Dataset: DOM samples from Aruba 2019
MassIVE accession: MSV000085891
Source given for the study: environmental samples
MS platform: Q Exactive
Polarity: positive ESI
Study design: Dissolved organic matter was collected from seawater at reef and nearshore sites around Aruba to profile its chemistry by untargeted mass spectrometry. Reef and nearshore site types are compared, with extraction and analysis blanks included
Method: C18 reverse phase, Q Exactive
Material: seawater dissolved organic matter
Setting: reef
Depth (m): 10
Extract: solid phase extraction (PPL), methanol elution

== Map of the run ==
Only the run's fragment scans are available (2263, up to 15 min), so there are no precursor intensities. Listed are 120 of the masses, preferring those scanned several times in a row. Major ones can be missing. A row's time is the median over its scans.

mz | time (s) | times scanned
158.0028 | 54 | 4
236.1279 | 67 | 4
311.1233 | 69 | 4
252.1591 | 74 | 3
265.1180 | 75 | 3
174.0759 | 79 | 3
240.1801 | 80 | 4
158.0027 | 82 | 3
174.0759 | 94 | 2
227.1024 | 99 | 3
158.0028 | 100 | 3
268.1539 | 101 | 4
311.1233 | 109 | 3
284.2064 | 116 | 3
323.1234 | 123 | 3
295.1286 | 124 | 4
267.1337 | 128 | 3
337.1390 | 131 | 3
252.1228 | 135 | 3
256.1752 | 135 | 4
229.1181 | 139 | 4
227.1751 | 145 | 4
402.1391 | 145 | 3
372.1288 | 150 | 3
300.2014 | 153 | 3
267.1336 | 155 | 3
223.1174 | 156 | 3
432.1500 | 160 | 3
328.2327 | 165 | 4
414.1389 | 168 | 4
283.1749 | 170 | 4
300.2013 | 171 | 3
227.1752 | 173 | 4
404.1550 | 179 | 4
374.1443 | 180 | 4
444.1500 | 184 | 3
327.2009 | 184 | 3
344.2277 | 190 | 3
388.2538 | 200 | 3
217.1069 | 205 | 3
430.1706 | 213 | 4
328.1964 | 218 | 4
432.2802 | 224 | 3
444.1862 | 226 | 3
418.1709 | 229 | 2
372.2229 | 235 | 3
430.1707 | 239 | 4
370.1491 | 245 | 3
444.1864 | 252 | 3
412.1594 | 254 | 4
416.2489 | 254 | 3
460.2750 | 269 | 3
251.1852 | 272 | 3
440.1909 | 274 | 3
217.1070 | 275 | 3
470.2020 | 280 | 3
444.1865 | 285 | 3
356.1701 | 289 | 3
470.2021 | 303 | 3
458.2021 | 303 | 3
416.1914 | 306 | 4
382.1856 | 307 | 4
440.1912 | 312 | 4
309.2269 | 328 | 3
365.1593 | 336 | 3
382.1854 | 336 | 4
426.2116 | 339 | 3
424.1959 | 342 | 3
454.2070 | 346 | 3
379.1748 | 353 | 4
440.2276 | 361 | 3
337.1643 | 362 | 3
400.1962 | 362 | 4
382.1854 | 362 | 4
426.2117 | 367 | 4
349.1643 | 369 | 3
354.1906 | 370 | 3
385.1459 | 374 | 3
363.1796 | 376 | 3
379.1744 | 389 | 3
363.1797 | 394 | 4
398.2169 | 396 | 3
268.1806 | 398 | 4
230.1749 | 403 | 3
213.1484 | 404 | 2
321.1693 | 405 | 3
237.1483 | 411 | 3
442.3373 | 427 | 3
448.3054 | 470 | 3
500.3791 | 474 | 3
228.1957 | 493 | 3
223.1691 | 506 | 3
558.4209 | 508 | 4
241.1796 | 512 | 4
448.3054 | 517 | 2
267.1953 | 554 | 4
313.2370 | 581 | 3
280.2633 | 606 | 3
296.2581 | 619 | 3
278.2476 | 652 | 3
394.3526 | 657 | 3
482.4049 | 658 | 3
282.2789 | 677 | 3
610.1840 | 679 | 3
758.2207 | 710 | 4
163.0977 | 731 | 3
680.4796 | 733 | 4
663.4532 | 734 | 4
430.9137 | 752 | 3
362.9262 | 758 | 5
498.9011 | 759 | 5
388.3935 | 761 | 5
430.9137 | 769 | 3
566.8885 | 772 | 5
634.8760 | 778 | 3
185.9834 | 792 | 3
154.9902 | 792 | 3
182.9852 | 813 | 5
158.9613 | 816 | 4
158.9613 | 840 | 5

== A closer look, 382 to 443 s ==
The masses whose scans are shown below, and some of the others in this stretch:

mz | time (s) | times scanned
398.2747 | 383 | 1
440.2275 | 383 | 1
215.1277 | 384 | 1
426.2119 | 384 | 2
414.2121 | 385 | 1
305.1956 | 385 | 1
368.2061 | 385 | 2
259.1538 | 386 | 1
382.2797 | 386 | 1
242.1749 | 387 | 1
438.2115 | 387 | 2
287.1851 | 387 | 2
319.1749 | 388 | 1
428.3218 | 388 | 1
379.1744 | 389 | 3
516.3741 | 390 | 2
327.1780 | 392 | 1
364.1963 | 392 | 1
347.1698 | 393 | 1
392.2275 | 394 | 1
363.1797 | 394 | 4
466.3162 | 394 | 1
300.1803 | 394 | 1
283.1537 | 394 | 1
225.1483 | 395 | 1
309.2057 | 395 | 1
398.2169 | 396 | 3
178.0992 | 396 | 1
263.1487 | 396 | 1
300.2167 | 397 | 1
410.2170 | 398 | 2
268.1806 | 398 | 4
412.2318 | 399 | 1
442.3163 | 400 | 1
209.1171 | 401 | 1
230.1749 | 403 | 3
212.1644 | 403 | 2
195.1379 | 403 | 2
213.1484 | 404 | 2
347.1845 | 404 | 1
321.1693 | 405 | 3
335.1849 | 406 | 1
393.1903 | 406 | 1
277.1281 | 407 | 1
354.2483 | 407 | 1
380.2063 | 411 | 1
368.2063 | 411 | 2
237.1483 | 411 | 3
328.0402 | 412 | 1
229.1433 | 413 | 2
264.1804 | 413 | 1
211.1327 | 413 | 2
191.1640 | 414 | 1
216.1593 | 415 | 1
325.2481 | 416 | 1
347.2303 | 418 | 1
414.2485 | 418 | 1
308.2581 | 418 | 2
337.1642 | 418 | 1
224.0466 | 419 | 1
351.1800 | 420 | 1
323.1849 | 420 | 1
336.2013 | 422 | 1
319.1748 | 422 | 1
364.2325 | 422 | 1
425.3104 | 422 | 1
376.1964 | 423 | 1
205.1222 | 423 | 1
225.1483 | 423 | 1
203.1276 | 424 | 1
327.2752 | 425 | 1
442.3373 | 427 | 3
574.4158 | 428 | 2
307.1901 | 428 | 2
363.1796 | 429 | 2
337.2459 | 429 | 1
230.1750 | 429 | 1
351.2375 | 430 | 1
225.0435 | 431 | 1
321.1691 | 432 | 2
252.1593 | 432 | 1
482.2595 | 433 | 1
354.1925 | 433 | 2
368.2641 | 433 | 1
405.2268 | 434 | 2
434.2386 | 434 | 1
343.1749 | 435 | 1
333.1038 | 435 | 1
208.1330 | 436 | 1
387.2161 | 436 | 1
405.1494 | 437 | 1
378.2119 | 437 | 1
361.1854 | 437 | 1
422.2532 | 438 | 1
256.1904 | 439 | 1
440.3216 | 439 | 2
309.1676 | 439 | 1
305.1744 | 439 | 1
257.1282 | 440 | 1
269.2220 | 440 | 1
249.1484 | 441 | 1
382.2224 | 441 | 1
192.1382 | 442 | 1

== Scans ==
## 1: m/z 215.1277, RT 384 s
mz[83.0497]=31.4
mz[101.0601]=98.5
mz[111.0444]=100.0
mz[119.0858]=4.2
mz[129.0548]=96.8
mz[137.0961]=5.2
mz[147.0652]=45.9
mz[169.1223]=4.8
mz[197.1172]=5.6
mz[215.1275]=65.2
Composition C11H19O4+; not identified further. Confidence 1.00.
Fragment ions: 83.0497 = C5H7O+; 101.0601 = C5H9O2+; 111.0444 = C6H7O2+; 119.0858 = C9H11+; 129.0548 = C6H9O3+; 137.0961 = C9H13O+; 147.0652 = C6H11O4+; 169.1223 = C10H17O2+; 197.1172 = C11H17O3+; 215.1275 = precursor

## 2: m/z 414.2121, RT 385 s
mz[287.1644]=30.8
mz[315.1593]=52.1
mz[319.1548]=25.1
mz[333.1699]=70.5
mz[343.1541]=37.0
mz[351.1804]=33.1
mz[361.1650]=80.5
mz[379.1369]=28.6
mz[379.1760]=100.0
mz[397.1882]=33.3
C20H32NO8+; most likely C20H28O8 as [M+NH4]+. No structure assigned. Confidence 0.96.
Fragment ions: 287.1644 = C18H23O3+; 315.1593 = C19H23O4+; 319.1548 = C18H23O5+; 333.1699 = C19H25O5+; 343.1541 = C20H23O5+; 351.1804 = C19H27O6+; 361.1650 = C20H25O6+; 379.1760 = C20H27O7+

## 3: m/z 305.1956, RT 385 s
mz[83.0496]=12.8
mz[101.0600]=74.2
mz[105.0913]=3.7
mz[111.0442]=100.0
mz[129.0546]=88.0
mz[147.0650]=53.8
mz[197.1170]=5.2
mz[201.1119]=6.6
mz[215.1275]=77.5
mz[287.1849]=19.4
C15H29O6+; most likely C15H28O6 as [M+H]+. No structure assigned. Confidence 1.00.
Structure candidates for C15H28O6 [M+H]+, most likely first: CC(C)(CO)COC(=O)CCCCC(=O)OCCCCO (in silico) 9%; O=C(CCCCC(=O)OCCCCCO)OCCCCO (in silico) 6%; not listed 85%
Fragment ions: 83.0496 = C5H7O+; 101.0600 = C5H9O2+; 111.0442 = C6H7O2+; 129.0546 = C6H9O3+; 147.0650 = C6H11O4+; 201.1119 = C10H17O4+; 215.1275 = C11H19O4+; 287.1849 = C15H27O5+

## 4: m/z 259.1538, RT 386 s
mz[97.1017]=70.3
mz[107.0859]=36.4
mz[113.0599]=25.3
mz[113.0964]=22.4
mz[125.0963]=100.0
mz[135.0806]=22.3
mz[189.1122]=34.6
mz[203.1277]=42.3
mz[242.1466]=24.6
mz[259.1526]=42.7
Composition C13H23O5+; not identified further. Confidence 1.00.
Fragment ions: 97.1017 = C7H13+; 107.0859 = C8H11+; 113.0599 = C6H9O2+; 113.0964 = C7H13O+; 125.0963 = C8H13O+; 135.0806 = C9H11O+; 189.1122 = C9H17O4+; 203.1277 = C10H19O4+; 259.1526 = precursor

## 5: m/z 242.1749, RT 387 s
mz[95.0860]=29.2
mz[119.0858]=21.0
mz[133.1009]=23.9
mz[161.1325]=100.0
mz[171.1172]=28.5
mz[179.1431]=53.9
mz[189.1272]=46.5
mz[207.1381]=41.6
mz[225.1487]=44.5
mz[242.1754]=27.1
Composition C13H24NO3+; not identified further. Confidence 0.99.
Fragment ions: 95.0860 = C7H11+; 119.0858 = C9H11+; 133.1009 = C10H13+; 161.1325 = C12H17+; 171.1172 = C13H15+; 179.1431 = C12H19O+; 189.1272 = C13H17O+; 207.1381 = C13H19O2+; 225.1487 = C13H21O3+; 242.1754 = precursor

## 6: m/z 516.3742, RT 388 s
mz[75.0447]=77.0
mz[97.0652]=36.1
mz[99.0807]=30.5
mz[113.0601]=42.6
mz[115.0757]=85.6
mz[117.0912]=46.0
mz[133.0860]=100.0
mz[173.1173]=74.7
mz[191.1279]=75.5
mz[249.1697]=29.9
C24H54NO10+; most likely C24H50O10 as [M+NH4]+. No structure assigned. Confidence 0.95.
Fragment ions: 75.0447 = C3H7O2+; 97.0652 = C6H9O+; 99.0807 = C6H11O+; 113.0601 = C6H9O2+; 115.0757 = C6H11O2+; 117.0912 = C6H13O2+; 133.0860 = C6H13O3+; 173.1173 = C9H17O3+; 191.1279 = C9H19O4+; 249.1697 = C12H25O5+

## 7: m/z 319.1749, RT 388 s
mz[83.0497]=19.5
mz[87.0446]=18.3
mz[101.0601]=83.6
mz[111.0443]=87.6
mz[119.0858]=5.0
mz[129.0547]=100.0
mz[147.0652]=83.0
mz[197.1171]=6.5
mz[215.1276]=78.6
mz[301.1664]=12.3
C15H27O7+; most likely C15H26O7 as [M+H]+. No structure assigned. Confidence 0.95.
Fragment ions: 83.0497 = C5H7O+; 87.0446 = C4H7O2+; 101.0601 = C5H9O2+; 111.0443 = C6H7O2+; 119.0858 = C9H11+; 129.0547 = C6H9O3+; 147.0652 = C6H11O4+; 197.1171 = C11H17O3+; 215.1276 = C11H19O4+

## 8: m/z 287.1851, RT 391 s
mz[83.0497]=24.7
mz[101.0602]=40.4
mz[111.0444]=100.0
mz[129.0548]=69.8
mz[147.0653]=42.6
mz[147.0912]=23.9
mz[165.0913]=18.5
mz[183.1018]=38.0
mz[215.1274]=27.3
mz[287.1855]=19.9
Appears at about the same time as scan 3, and together they fit one molecule, C15H28O6, as [M+H]+ there and [M+H-H2O]+ here. The ion is then C15H27O5+.
Fragment ions: 83.0497 = C5H7O+; 101.0602 = C5H9O2+; 111.0444 = C6H7O2+; 129.0548 = C6H9O3+; 147.0653 = C6H11O4+; 183.1018 = C10H15O3+; 215.1274 = C11H19O4+; 287.1855 = precursor

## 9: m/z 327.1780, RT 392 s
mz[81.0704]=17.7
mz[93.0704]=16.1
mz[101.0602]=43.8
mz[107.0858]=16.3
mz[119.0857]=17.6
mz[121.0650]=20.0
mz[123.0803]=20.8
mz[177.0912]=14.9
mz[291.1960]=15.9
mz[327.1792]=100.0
C15H28NaO6+; most likely C15H28O6 as [M+Na]+. No structure assigned. Another ion of the same compound would help confirm this. Confidence 0.92.
Fragment ions: 81.0704 = C6H9+; 93.0704 = C7H9+; 101.0602 = C5H9O2+; 107.0858 = C8H11+; 119.0857 = C9H11+; 121.0650 = C8H9O+; 123.0803 = C8H11O+; 177.0912 = C11H13O2+; 327.1792 = precursor

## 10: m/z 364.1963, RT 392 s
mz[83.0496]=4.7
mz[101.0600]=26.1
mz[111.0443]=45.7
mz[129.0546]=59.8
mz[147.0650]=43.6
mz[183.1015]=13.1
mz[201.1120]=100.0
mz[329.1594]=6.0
[M+NH4]+ of C16H26O8; best candidate, uncertain: 6-[4-(5-carboxypentanoyloxy)butoxy]-6-oxohexanoic acid, O=C(O)CCCCC(=O)OCCCCOC(=O)CCCCC(=O)O. Confidence 0.63.
Structure candidates for C16H26O8 [M+NH4]+, most likely first: 6-[4-(5-carboxypentanoyloxy)butoxy]-6-oxohexanoic acid, O=C(O)CCCCC(=O)OCCCCOC(=O)CCCCC(=O)O 63%; 6-[3-(5-carboxypentanoyloxy)butoxy]-6-oxohexanoic acid, CC(CCOC(=O)CCCCC(=O)O)OC(=O)CCCCC(=O)O 15%; not listed 22%
Fragment ions: 83.0496 = C5H7O+; 101.0600 = C5H9O2+; 111.0443 = C6H7O2+; 129.0546 = C6H9O3+; 147.0650 = C6H11O4+; 183.1015 = C10H15O3+; 201.1120 = C10H17O4+; 329.1594 = C16H25O7+

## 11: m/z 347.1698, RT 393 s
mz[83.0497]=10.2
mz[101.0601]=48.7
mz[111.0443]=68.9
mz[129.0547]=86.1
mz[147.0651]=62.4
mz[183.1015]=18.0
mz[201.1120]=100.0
Elutes with scan 10, and together they fit one molecule, C16H26O8, as [M+NH4]+ there and [M+H]+ here. The ion is then C16H27O8+.
Structure candidates for C16H26O8 [M+H]+, most likely first: 6-[4-(5-carboxypentanoyloxy)butoxy]-6-oxohexanoic acid, O=C(O)CCCCC(=O)OCCCCOC(=O)CCCCC(=O)O 46%; 6-[3-(5-carboxypentanoyloxy)butoxy]-6-oxohexanoic acid, CC(CCOC(=O)CCCCC(=O)O)OC(=O)CCCCC(=O)O 15%; CC(COC(=O)CCCCC(=O)O)COC(=O)CCCCC(=O)O 5%; not listed 34%
Fragment ions: 83.0497 = C5H7O+; 101.0601 = C5H9O2+; 111.0443 = C6H7O2+; 129.0547 = C6H9O3+; 147.0651 = C6H11O4+; 183.1015 = C10H15O3+; 201.1120 = C10H17O4+

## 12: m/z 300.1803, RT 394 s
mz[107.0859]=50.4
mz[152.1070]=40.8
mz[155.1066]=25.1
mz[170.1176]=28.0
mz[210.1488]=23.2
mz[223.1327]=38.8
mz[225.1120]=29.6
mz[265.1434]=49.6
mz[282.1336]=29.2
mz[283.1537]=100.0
Composition C15H26NO5+; not identified further. Confidence 0.99.
Fragment ions: 107.0859 = C8H11+; 152.1070 = C9H14NO+; 155.1066 = C9H15O2+; 170.1176 = C9H16NO2+; 210.1488 = C12H20NO2+; 223.1327 = C13H19O3+; 225.1120 = C12H17O4+; 265.1434 = C15H21O4+; 283.1537 = C15H23O5+

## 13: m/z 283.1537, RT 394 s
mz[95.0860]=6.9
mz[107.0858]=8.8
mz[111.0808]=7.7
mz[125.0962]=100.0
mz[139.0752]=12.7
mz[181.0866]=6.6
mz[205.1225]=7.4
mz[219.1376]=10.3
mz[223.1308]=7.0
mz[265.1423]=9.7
Composition C15H23O5+; not identified further. Confidence 1.00.
Fragment ions: 95.0860 = C7H11+; 107.0858 = C8H11+; 111.0808 = C7H11O+; 125.0962 = C8H13O+; 139.0752 = C8H11O2+; 181.0866 = C10H13O3+; 205.1225 = C13H17O2+; 219.1376 = C14H19O2+

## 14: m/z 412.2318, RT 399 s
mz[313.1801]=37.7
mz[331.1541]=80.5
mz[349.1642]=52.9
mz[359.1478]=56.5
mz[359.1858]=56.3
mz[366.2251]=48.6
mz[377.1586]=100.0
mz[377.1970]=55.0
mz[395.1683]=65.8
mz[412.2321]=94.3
Tentative composition C21H34NO7+. Confidence 0.76.
Fragment ions: 313.1801 = C20H25O3+; 331.1541 = C19H23O5+; 349.1642 = C19H25O6+; 359.1858 = C21H27O5+; 377.1970 = C21H29O6+; 412.2321 = precursor

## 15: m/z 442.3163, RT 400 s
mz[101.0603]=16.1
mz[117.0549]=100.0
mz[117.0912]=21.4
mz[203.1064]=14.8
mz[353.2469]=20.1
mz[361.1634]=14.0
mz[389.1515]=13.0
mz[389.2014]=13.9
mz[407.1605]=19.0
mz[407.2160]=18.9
Tentative composition C24H44NO6+. Confidence 0.81.
Fragment ions: 101.0603 = C5H9O2+; 117.0549 = C5H9O3+; 117.0912 = C6H13O2+; 203.1064 = C13H15O2+; 353.2469 = C24H33O2+

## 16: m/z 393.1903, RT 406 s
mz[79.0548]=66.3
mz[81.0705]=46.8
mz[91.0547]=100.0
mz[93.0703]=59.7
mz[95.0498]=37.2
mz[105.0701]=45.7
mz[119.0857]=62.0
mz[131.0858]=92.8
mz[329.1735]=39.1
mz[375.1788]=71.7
Fragments with one fitting formula: 131.0858 C10H11+, 119.0857 C9H11+, 105.0701 C8H9+, 93.0703 C7H9+, 91.0547 C7H7+, 81.0705 C6H9+. Often a marker: 91.0547 (benzyl or tropylium); isomers are possible.

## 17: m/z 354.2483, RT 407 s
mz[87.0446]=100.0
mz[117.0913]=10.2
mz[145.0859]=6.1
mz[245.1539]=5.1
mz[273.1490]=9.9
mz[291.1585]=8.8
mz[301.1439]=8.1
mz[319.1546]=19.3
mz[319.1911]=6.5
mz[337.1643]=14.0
C16H36NO7+; most likely C16H32O7 as [M+NH4]+. No structure assigned. Confidence 0.82.
Fragment ions: 87.0446 = C4H7O2+; 117.0913 = C6H13O2+; 145.0859 = C7H13O3+

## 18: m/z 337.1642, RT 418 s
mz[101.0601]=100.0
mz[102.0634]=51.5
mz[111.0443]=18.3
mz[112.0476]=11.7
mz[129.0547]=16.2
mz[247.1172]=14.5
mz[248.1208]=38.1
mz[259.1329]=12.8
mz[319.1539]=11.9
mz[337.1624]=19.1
C18H25O6+; most likely C18H24O6 as [M+H]+. No structure assigned. Confidence 0.79.
Fragment ions: 101.0601 = C5H9O2+; 111.0443 = C6H7O2+; 129.0547 = C6H9O3+; 247.1172 = C11H19O6+; 248.1208 = C18H16O+•; 259.1329 = C16H19O3+; 319.1539 = C18H23O5+; 337.1624 = precursor

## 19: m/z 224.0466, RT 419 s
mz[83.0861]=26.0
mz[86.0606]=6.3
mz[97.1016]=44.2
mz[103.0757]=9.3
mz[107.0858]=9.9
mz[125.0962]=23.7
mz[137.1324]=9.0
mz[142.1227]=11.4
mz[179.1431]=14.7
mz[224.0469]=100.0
Fragments with one fitting formula: 107.0858 C8H11+, 86.0606 C4H8NO+.

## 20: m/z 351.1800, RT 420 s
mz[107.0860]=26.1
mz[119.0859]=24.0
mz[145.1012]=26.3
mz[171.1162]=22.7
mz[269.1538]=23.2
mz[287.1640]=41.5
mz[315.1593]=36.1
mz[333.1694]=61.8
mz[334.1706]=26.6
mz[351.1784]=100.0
Losses from the precursor: H2O to 333.1694, 2 H2O to 315.1593, CH2O2 + H2O to 287.1640, C6H12O6 to 171.1162. Candidate ion formulas, none certain: C19H27O6+, score 0.94. If right, neutral C19H26O6, [M+H]+. If C19H27O6+: assigned product ions: 333.1694 C19H25O5+, 315.1593 C19H23O4+, 287.1640 C18H23O3+, 269.1538 C18H21O2+, 171.1162 C13H15+, 145.1012 C11H13+, 119.0859 C9H11+, 107.0860 C8H11+.

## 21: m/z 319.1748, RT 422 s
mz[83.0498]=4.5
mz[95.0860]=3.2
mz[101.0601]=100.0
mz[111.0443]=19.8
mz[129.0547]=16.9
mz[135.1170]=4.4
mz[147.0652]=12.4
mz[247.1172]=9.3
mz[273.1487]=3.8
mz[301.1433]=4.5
C15H27O7+; most likely C15H26O7 as [M+H]+. No structure assigned. Confidence 0.89.
Structure candidates for C15H26O7 [M+H]+, most likely first: 5-[6-(4-hydroxybutoxy)-6-oxohexanoyl]oxypentanoic acid, O=C(O)CCCCOC(=O)CCCCC(=O)OCCCCO 14%; not listed 86%
Fragment ions: 83.0498 = C5H7O+; 101.0601 = C5H9O2+; 111.0443 = C6H7O2+; 129.0547 = C6H9O3+; 135.1170 = C10H15+; 147.0652 = C6H11O4+; 247.1172 = C11H19O6+

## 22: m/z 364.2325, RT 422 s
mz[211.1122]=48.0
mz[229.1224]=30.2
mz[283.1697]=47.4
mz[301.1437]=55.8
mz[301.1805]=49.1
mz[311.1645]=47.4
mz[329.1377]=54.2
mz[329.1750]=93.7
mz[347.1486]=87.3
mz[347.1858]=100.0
Not annotated.

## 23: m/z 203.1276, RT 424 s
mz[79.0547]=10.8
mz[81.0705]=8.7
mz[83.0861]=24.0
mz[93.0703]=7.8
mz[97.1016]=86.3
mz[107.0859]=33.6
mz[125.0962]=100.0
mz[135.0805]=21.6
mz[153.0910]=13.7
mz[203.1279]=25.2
[M+H]+ of C10H18O4; best candidate, uncertain: COC(=O)CCCCCCCC(=O)O. Confidence 0.65.
Structure candidates for C10H18O4 [M+H]+, most likely first: COC(=O)CCCCCCCC(=O)O 65%; Sebacic acid, O=C(O)CCCCCCCCC(=O)O 9%; not listed 26%
Fragment ions: 79.0547 = C6H7+; 81.0705 = C6H9+; 83.0861 = C6H11+; 93.0703 = C7H9+; 97.1016 = C7H13+; 107.0859 = C8H11+; 125.0962 = C8H13O+; 135.0805 = C9H11O+; 153.0910 = C9H13O2+; 203.1279 = precursor

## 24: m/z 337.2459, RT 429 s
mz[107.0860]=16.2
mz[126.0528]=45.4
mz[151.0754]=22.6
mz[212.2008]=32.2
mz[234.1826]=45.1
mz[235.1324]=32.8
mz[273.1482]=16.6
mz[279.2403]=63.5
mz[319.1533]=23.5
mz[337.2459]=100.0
Tentative composition C17H34N2NaO3+. Confidence 0.59.
Structure candidates for C17H34N2O3 [M+Na]+, most likely first: 2-[3-(decanoylamino)propyl-dimethylazaniumyl]acetate, CCCCCCCCCC(=O)NCCC[N+](C)(C)CC(=O)[O-] 17%; CCCCCCCCCCC(=O)NCCN(CC)CC(=O)O (in silico) 5%; not listed 78%
Fragment ions: 107.0860 = C8H11+; 126.0528 = C4H9NNaO2+; 151.0754 = C9H11O2+; 212.2008 = C13H26NO+; 234.1826 = C13H25NNaO+; 279.2403 = C15H32N2NaO+; 337.2459 = precursor

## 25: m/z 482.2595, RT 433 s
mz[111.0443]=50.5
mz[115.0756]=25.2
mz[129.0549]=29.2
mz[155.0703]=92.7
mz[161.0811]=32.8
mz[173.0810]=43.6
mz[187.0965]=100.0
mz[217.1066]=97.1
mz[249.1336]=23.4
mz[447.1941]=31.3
C21H40NO11+; most likely C21H36O11 as [M+NH4]+. No structure assigned. Confidence 0.88.
Fragment ions: 111.0443 = C6H7O2+; 115.0756 = C6H11O2+; 129.0549 = C6H9O3+; 155.0703 = C8H11O3+; 161.0811 = C7H13O4+; 173.0810 = C8H13O4+; 187.0965 = C9H15O4+; 217.1066 = C10H17O5+; 249.1336 = C11H21O6+

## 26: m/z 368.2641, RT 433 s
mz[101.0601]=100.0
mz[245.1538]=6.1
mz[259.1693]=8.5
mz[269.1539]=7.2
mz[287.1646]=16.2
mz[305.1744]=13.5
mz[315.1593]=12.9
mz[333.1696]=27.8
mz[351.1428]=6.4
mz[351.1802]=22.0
C17H38NO7+; most likely C17H34O7 as [M+NH4]+. No structure assigned. Confidence 0.90.
Fragment ions: 101.0601 = C5H9O2+

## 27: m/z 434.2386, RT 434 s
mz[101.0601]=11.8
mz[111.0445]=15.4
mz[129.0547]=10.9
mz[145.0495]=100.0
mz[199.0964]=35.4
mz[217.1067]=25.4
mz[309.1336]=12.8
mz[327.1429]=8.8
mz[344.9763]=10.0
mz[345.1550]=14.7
C20H36NO9+; most likely C20H32O9 as [M+NH4]+. No structure assigned. This scan alone may not settle the call. Confidence 0.81.
Fragment ions: 101.0601 = C5H9O2+; 111.0445 = C6H7O2+; 129.0547 = C6H9O3+; 145.0495 = C6H9O4+; 199.0964 = C10H15O4+; 217.1067 = C10H17O5+; 345.1550 = C16H25O8+

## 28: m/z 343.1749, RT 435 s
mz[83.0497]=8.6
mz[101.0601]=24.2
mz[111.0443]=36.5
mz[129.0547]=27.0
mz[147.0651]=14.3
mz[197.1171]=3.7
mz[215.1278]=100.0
Composition C17H27O7+; not identified further. Confidence 0.96.
Fragment ions: 83.0497 = C5H7O+; 101.0601 = C5H9O2+; 111.0443 = C6H7O2+; 129.0547 = C6H9O3+; 147.0651 = C6H11O4+; 215.1278 = C11H19O4+

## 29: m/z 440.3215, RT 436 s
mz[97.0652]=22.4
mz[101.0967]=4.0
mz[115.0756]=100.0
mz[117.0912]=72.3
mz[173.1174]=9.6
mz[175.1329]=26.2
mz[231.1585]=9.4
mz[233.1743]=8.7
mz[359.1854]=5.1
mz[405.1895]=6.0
C21H46NO8+; most likely C21H42O8 as [M+NH4]+. No structure assigned. Confidence 0.96.
Fragment ions: 97.0652 = C6H9O+; 101.0967 = C6H13O+; 115.0756 = C6H11O2+; 117.0912 = C6H13O2+; 173.1174 = C9H17O3+; 175.1329 = C9H19O3+; 231.1585 = C12H23O4+; 233.1743 = C12H25O4+

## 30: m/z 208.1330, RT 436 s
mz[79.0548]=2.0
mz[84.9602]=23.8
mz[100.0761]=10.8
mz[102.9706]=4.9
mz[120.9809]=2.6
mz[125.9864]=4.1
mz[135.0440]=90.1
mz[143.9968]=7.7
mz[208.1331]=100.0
Composition C12H18NO2+; not identified further. Confidence 1.00.
Fragment ions: 100.0761 = C5H10NO+; 135.0440 = C8H7O2+; 208.1331 = precursor

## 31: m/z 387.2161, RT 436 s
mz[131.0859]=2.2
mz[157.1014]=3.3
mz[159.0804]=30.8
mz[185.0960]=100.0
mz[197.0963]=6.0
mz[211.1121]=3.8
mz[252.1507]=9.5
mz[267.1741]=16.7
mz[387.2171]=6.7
Composition C23H31O5+; not identified further. Confidence 0.99.
Fragment ions: 159.0804 = C11H11O+; 185.0960 = C13H13O+; 197.0963 = C14H13O+; 267.1741 = C19H23O+; 387.2171 = precursor

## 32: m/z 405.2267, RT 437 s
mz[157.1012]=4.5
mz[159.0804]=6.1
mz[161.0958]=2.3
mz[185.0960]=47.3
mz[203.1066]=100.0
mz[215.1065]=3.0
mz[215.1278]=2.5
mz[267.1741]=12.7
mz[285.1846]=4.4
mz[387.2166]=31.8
Composition C23H33O6+; not identified further. Confidence 1.00.
Fragment ions: 157.1012 = C12H13+; 159.0804 = C11H11O+; 185.0960 = C13H13O+; 203.1066 = C13H15O2+; 267.1741 = C19H23O+; 285.1846 = C19H25O2+; 387.2166 = C23H31O5+

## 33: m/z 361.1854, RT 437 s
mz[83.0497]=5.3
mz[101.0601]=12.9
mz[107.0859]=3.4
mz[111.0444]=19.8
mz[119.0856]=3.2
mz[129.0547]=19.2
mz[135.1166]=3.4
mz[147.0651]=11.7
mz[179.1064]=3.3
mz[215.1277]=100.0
C17H29O8+; most likely C17H28O8 as [M+H]+. No structure assigned. Confidence 0.93.
Structure candidates for C17H28O8 [M+H]+, most likely first: CC(C)(COC(=O)CCCCC(=O)O)COC(=O)CCCCC(=O)O 46%; 6-[5-(5-carboxypentanoyloxy)pentoxy]-6-oxohexanoic acid, O=C(O)CCCCC(=O)OCCCCCOC(=O)CCCCC(=O)O 10%; 6-[3-(5-carboxypentanoyloxy)pentoxy]-6-oxohexanoic acid, CCC(CCOC(=O)CCCCC(=O)O)OC(=O)CCCCC(=O)O 9%; 6-[2-(5-carboxypentanoyloxy)pentoxy]-6-oxohexanoic acid, CCCC(COC(=O)CCCCC(=O)O)OC(=O)CCCCC(=O)O 5%; 6-[4-(5-carboxypentanoyloxy)pentoxy]-6-oxohexanoic acid, CC(CCCOC(=O)CCCCC(=O)O)OC(=O)CCCCC(=O)O 4%; not listed 26%
Fragment ions: 83.0497 = C5H7O+; 101.0601 = C5H9O2+; 111.0444 = C6H7O2+; 129.0547 = C6H9O3+; 147.0651 = C6H11O4+; 215.1277 = C11H19O4+

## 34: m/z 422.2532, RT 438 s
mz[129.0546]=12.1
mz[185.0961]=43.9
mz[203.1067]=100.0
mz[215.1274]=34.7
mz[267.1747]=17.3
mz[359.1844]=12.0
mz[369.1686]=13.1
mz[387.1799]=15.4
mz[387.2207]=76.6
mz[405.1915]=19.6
C23H36NO6+; most likely C23H32O6 as [M+NH4]+. No structure assigned. Confidence 0.82.
Fragment ions: 129.0546 = C6H9O3+; 185.0961 = C13H13O+; 203.1067 = C13H15O2+; 215.1274 = C11H19O4+

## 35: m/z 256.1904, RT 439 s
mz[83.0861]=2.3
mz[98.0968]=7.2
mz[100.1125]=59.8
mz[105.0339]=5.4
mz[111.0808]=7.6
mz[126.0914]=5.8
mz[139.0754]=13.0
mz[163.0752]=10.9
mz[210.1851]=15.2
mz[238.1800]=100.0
C14H26NO3+; most likely C14H25NO3 as [M+H]+. No structure assigned. Confidence 0.94.
Fragment ions: 98.0968 = C6H12N+; 100.1125 = C6H14N+; 105.0339 = C7H5O+; 111.0808 = C7H11O+; 126.0914 = C7H12NO+; 139.0754 = C8H11O2+; 210.1851 = C13H24NO+; 238.1800 = C14H24NO2+

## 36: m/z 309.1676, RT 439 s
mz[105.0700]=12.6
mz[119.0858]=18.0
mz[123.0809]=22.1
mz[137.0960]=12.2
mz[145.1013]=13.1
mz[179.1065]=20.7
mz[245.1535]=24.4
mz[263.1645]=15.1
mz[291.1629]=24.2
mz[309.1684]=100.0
Composition C15H26NaO5+; not identified further. Possibly formed in the source. Confidence 0.92.
Fragment ions: 105.0700 = C8H9+; 119.0858 = C9H11+; 123.0809 = C8H11O+; 137.0960 = C9H13O+; 145.1013 = C11H13+; 179.1065 = C11H15O2+; 309.1684 = precursor

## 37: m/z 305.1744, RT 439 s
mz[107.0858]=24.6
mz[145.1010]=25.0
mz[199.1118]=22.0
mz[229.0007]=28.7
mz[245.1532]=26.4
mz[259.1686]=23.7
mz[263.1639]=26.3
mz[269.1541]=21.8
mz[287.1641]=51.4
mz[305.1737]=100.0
Composition C18H25O4+; not identified further. Confidence 1.00.
Fragment ions: 107.0858 = C8H11+; 145.1010 = C11H13+; 199.1118 = C14H15O+; 245.1532 = C16H21O2+; 259.1686 = C17H23O2+; 263.1639 = C16H23O3+; 269.1541 = C18H21O2+; 287.1641 = C18H23O3+; 305.1737 = precursor

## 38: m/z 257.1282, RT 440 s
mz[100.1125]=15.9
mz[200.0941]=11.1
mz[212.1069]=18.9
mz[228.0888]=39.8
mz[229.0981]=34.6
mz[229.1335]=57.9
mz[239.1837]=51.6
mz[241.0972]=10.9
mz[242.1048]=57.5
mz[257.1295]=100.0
Composition C15H17N2O2+; not identified further. Confidence 1.00.
Fragment ions: 200.0941 = C12H12N2O+•; 212.1069 = C14H14NO+; 228.0888 = C13H12N2O2+•; 229.0981 = C13H13N2O2+; 229.1335 = C14H17N2O+; 241.0972 = C14H13N2O2+; 242.1048 = C14H14N2O2+•; 257.1295 = precursor

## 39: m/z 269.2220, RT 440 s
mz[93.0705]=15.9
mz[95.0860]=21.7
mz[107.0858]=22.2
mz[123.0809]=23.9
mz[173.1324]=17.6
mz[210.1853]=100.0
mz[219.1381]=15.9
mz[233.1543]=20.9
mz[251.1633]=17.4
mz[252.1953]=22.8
Formula only (level 4): ion C15H29N2O2+; adduct uncertain.
Fragment ions: 93.0705 = C7H9+; 95.0860 = C7H11+; 107.0858 = C8H11+; 123.0809 = C8H11O+; 173.1324 = C13H17+; 210.1853 = C13H24NO+; 252.1953 = C15H26NO2+

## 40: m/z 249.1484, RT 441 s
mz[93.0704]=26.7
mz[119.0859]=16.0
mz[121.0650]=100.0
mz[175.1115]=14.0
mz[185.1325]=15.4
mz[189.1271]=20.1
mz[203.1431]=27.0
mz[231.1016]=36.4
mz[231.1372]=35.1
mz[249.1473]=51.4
Losses from the precursor: H2O to 231.1372, CH2O2 to 203.1431, C2H4O2 to 189.1271, CH2O2 + H2O to 185.1325. Fragments with one fitting formula: 121.0650 C8H9O+, 119.0859 C9H11+, 93.0704 C7H9+.

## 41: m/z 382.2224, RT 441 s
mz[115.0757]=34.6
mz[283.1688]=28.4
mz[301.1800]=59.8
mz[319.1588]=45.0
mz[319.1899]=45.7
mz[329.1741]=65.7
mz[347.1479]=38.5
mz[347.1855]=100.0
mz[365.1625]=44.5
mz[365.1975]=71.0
C20H32NO6+; most likely C20H28O6 as [M+NH4]+. No structure assigned. Confidence 0.97.
Fragment ions: 115.0757 = C6H11O2+; 283.1688 = C19H23O2+; 301.1800 = C19H25O3+; 319.1899 = C19H27O4+; 329.1741 = C20H25O4+; 347.1855 = C20H27O5+

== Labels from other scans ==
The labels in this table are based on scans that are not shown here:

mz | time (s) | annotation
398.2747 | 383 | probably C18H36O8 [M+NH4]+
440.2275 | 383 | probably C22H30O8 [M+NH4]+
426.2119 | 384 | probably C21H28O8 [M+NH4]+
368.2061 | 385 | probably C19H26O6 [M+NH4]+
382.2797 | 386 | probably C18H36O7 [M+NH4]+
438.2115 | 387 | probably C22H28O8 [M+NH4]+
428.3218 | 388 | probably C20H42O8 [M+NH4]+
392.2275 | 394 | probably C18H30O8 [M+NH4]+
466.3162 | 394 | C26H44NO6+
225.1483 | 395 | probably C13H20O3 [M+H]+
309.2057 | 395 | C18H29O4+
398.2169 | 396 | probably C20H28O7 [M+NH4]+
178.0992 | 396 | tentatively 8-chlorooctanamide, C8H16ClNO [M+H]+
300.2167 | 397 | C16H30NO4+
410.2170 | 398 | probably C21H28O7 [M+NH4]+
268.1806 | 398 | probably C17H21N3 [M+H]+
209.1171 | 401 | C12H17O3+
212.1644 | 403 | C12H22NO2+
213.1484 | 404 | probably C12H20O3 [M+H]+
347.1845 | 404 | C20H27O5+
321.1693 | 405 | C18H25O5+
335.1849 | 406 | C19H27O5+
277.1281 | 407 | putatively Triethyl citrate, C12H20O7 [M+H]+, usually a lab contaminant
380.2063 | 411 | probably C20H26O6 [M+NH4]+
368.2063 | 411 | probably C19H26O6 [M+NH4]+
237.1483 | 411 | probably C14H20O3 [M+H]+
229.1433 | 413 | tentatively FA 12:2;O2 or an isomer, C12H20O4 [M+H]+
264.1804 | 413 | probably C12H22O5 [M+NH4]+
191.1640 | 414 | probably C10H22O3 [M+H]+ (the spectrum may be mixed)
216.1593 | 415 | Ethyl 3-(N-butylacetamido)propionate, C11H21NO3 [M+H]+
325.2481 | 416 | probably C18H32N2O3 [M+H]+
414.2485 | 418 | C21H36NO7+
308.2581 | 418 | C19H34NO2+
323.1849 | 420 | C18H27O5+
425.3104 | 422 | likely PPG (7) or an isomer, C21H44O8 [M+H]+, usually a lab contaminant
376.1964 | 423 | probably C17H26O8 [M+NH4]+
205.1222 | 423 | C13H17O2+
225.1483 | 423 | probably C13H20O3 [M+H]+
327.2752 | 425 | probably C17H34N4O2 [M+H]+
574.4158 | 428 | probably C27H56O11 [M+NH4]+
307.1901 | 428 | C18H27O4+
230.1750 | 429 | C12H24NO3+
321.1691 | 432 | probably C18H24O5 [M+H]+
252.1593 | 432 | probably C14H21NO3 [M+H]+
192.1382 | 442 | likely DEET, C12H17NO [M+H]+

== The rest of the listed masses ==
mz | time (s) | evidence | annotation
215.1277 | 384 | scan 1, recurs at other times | C11H19O4+ (perhaps background, or a peak's tail)
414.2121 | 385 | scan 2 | probably C20H28O8 [M+NH4]+
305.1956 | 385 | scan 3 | probably C15H28O6 [M+H]+
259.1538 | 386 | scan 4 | C13H23O5+
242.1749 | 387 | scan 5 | C13H24NO3+
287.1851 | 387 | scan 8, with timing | probably [M+H-H2O]+ of the molecule that gives 305.1956 (C15H28O6)
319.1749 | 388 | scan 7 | probably C15H26O7 [M+H]+
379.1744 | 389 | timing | probably [M+H-H2O]+ of the molecule that gives 414.2121 (C20H28O8)
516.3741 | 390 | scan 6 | probably C24H50O10 [M+NH4]+
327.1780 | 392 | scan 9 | probably C15H28O6 [M+Na]+
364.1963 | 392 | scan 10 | tentatively 6-[4-(5-carboxypentanoyloxy)butoxy]-6-oxohexanoic acid, C16H26O8 [M+NH4]+, usually a lab contaminant
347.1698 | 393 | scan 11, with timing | probably [M+H]+ of the molecule that gives 364.1963 (C16H26O8), usually a lab contaminant
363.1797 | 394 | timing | probably [M+H-H2O]+ of the molecule that gives 398.2169 (C20H28O7)
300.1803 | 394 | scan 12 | C15H26NO5+
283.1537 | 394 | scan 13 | C15H23O5+
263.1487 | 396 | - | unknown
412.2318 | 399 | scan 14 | tentatively C21H34NO7+
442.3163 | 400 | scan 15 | tentatively C24H44NO6+
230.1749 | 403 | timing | probably [M+NH4]+ of the molecule that gives 213.1484 (C12H20O3)
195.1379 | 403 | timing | probably [M+H-H2O]+ of the molecule that gives 213.1484 (C12H20O3)
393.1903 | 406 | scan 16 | unknown
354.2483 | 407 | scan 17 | probably C16H32O7 [M+NH4]+
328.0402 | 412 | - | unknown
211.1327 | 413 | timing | probably [M+H-H2O]+ of the molecule that gives 229.1433 (tentatively FA 12:2;O2 or an isomer)
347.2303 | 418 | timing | probably [M+Na]+ of the molecule that gives 325.2481 (C18H32N2O3)
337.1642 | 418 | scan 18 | probably C18H24O6 [M+H]+
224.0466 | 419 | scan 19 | unknown
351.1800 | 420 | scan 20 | unknown
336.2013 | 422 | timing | probably [M+NH4]+ of the molecule that gives 319.1748 (C15H26O7)
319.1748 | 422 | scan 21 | probably C15H26O7 [M+H]+
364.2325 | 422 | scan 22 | unknown
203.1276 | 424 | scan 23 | tentatively COC(=O)CCCCCCCC(=O)O, C10H18O4 [M+H]+
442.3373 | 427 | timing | probably [M+NH4]+ of the molecule that gives 425.3104 (likely PPG (7) or an isomer), usually a lab contaminant
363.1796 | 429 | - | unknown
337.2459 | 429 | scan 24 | tentatively C17H34N2NaO3+
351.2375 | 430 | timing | probably [M+H]+ of the molecule that gives 368.2641 (C17H34O7)
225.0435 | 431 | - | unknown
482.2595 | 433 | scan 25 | probably C21H36O11 [M+NH4]+
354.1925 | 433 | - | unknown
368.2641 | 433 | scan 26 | probably C17H34O7 [M+NH4]+
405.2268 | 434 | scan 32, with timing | probably [M+H]+ of the molecule that gives 422.2532 (C23H32O6)
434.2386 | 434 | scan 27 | probably C20H32O9 [M+NH4]+
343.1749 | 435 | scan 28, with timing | probably [M+H-H2O]+ of the molecule that gives 361.1854 (C17H28O8)
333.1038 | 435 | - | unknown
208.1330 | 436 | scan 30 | C12H18NO2+
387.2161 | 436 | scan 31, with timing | probably [M+H-H2O]+ of the molecule that gives 422.2532 (C23H32O6)
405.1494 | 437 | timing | probably [M+2Na-H]+ of the molecule that gives 361.1854 (C17H28O8)
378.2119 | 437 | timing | probably [M+NH4]+ of the molecule that gives 361.1854 (C17H28O8)
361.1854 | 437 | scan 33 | probably C17H28O8 [M+H]+
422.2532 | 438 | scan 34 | probably C23H32O6 [M+NH4]+
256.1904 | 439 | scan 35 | probably C14H25NO3 [M+H]+
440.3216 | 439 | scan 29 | probably C21H42O8 [M+NH4]+
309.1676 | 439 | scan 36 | probably C15H26NaO5+
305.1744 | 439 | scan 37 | C18H25O4+
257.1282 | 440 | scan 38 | C15H17N2O2+
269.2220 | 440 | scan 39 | C15H29N2O2+
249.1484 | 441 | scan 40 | unknown
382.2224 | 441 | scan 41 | probably C20H28O6 [M+NH4]+

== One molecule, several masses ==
- At 385 s, 2 masses probably come from one molecule, C20H28O8: 414.2121 [M+NH4]+ and 379.1744 [M+H-H2O]+.
- At 385 s, 2 masses probably come from one molecule, C15H28O6: 305.1956 [M+H]+ and 287.1851 [M+H-H2O]+.
- At 392 s, 2 masses probably come from one molecule, tentatively 6-[4-(5-carboxypentanoyloxy)butoxy]-6-oxohexanoic acid (C16H26O8), usually a lab contaminant: 364.1963 [M+NH4]+ and 347.1698 [M+H]+.
- At 396 s, 2 masses probably come from one molecule, C20H28O7: 398.2169 [M+NH4]+ and 363.1797 [M+H-H2O]+.
- At 404 s, 3 masses probably come from one molecule, C12H20O3: 213.1484 [M+H]+, 230.1749 [M+NH4]+ and 195.1379 [M+H-H2O]+.
- At 413 s, 2 masses probably come from one molecule, tentatively FA 12:2;O2 or an isomer (C12H20O4): 229.1433 [M+H]+ and 211.1327 [M+H-H2O]+.
- At 416 s, 2 masses probably come from one molecule, C18H32N2O3: 325.2481 [M+H]+ and 347.2303 [M+Na]+.
- At 422 s, 2 masses probably come from one molecule, C15H26O7: 319.1748 [M+H]+ and 336.2013 [M+NH4]+.
- At 422 s, 2 masses probably come from one molecule, likely PPG (7) or an isomer (C21H44O8), usually a lab contaminant: 425.3104 [M+H]+ and 442.3373 [M+NH4]+.
- At 433 s, 2 masses probably come from one molecule, C17H34O7: 368.2641 [M+NH4]+ and 351.2375 [M+H]+.
- At 437 s, 4 masses probably come from one molecule, C17H28O8: 361.1854 [M+H]+, 378.2119 [M+NH4]+, 343.1749 [M+H-H2O]+ and 405.1494 [M+2Na-H]+.
- At 438 s, 3 masses probably come from one molecule, C23H32O6: 422.2532 [M+NH4]+, 405.2268 [M+H]+ and 387.2161 [M+H-H2O]+.